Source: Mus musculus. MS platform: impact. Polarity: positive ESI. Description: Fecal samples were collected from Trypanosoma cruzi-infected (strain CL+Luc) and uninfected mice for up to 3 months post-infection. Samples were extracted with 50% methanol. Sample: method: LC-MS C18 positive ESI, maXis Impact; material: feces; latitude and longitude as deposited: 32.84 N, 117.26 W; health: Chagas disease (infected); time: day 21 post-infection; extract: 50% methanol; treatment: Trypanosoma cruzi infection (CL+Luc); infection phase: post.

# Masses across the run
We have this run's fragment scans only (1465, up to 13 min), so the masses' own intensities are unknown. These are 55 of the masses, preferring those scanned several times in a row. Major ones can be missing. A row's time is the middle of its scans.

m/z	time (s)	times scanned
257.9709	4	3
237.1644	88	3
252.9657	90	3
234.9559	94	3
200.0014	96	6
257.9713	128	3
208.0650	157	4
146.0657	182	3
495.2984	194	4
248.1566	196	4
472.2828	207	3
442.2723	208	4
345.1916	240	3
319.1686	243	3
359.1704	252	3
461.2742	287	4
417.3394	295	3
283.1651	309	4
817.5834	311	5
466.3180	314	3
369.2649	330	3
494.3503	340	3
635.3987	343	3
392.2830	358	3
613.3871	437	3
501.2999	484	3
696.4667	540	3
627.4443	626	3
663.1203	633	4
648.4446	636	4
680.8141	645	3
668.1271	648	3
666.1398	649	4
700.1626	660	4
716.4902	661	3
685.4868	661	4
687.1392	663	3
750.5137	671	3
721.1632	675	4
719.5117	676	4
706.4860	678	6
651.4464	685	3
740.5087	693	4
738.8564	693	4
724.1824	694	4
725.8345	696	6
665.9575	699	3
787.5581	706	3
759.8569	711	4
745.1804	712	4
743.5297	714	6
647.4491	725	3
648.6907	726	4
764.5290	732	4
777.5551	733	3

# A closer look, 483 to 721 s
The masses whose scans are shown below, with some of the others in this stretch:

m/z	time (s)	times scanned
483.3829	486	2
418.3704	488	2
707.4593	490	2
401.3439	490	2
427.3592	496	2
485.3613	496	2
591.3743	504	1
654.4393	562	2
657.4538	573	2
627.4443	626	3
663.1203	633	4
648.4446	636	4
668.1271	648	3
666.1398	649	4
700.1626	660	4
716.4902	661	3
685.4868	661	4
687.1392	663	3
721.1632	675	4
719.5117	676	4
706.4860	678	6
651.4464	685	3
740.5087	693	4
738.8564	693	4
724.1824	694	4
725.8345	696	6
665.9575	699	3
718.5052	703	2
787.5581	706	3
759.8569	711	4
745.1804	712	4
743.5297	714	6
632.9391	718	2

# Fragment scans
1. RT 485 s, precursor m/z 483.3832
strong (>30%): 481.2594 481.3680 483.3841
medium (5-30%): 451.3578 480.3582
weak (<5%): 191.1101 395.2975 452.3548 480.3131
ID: Ion formula probably C30H52NaO3+. A better scan would help confirm this.

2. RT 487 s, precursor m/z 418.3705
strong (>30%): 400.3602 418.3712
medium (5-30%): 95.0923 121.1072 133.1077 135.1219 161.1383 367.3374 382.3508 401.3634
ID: The ion is C27H48NO2+.

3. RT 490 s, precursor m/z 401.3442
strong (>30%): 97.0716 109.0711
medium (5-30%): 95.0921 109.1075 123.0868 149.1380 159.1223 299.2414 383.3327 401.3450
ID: Likely formula C27H44O2 ([M+H]+, ion C27H45O2+). Some main peaks are unassigned, so the spectrum may be mixed.

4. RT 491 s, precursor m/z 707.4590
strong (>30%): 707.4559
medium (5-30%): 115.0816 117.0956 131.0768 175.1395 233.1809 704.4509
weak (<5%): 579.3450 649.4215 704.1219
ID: Ion formula probably C34H68NaO13+. A better scan would help confirm this.

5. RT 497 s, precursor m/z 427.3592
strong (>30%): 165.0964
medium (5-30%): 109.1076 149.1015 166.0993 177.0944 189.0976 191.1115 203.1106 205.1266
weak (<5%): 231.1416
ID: The ion is C29H47O2+. A better scan would help confirm this. Some main peaks are unassigned, so the spectrum may be mixed.

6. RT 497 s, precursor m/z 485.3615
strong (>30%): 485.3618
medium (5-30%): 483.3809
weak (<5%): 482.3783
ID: The ion is C29H50NaO4+. This ion alone may not settle the call.

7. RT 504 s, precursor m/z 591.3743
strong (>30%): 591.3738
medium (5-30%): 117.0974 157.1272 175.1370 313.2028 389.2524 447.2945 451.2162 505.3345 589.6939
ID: No annotation.

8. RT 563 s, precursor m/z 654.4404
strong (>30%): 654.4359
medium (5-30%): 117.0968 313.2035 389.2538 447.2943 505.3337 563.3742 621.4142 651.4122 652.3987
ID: Neutral losses: C3H9NO2 to 563.3742.

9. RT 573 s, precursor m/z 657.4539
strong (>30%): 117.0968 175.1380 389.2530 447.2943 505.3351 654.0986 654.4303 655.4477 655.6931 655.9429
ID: Ion formula probably C34H66NaO10+. The call may need more than this one scan. Some main peaks are unassigned, so the spectrum may be mixed.

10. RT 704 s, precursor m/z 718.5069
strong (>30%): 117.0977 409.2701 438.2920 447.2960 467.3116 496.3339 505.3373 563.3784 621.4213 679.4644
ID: Formula candidates: C38H73NO9P+ 0.10.

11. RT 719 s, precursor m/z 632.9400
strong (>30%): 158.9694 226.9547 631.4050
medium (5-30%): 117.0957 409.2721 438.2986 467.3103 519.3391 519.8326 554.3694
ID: Likely inorganic or metal-containing ion. A better scan would help confirm this.

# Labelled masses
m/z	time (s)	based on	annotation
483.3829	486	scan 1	tentatively C30H52NaO3+
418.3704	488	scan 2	probably C27H48NO2+
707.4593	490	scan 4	tentatively C34H68NaO13+
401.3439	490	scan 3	probably C27H44O2 [M+H]+ (the spectrum may be mixed)
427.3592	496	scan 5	probably C29H47O2+ (the spectrum may be mixed)
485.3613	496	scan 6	probably C29H50NaO4+
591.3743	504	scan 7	not assigned
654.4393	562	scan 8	not assigned
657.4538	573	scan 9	tentatively C34H66NaO10+ (the spectrum may be mixed), in a PEG-type series, so probably a contaminant
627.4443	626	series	probably a PEG-type polymer or detergent, in a series 44.026 Da apart in neutral mass
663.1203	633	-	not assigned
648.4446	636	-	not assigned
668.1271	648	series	probably a PEG-type polymer or detergent, in a series 44.026 Da apart in neutral mass
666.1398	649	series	probably a PEG-type polymer or detergent, in a series 44.026 Da apart in neutral mass
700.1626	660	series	probably a PEG-type polymer or detergent, in a series 44.026 Da apart in neutral mass
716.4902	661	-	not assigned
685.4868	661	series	probably a PEG-type polymer or detergent, in a series 44.026 Da apart in neutral mass
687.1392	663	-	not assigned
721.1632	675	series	probably a PEG-type polymer or detergent, in a series 44.026 Da apart in neutral mass
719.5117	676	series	probably a PEG-type polymer or detergent, in a series 44.026 Da apart in neutral mass
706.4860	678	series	probably a PEG-type polymer or detergent, in a series 44.026 Da apart in neutral mass
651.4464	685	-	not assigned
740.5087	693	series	probably a PEG-type polymer or detergent, in a series 44.026 Da apart in neutral mass
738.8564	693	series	probably a PEG-type polymer or detergent, in a series 44.026 Da apart in neutral mass
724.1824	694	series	probably a PEG-type polymer or detergent, in a series 44.026 Da apart in neutral mass
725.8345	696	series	probably a PEG-type polymer or detergent, in a series 44.026 Da apart in neutral mass
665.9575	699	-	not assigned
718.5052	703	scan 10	not assigned
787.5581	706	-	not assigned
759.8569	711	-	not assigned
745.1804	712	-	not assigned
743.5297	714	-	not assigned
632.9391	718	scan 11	probably an inorganic or metal-containing ion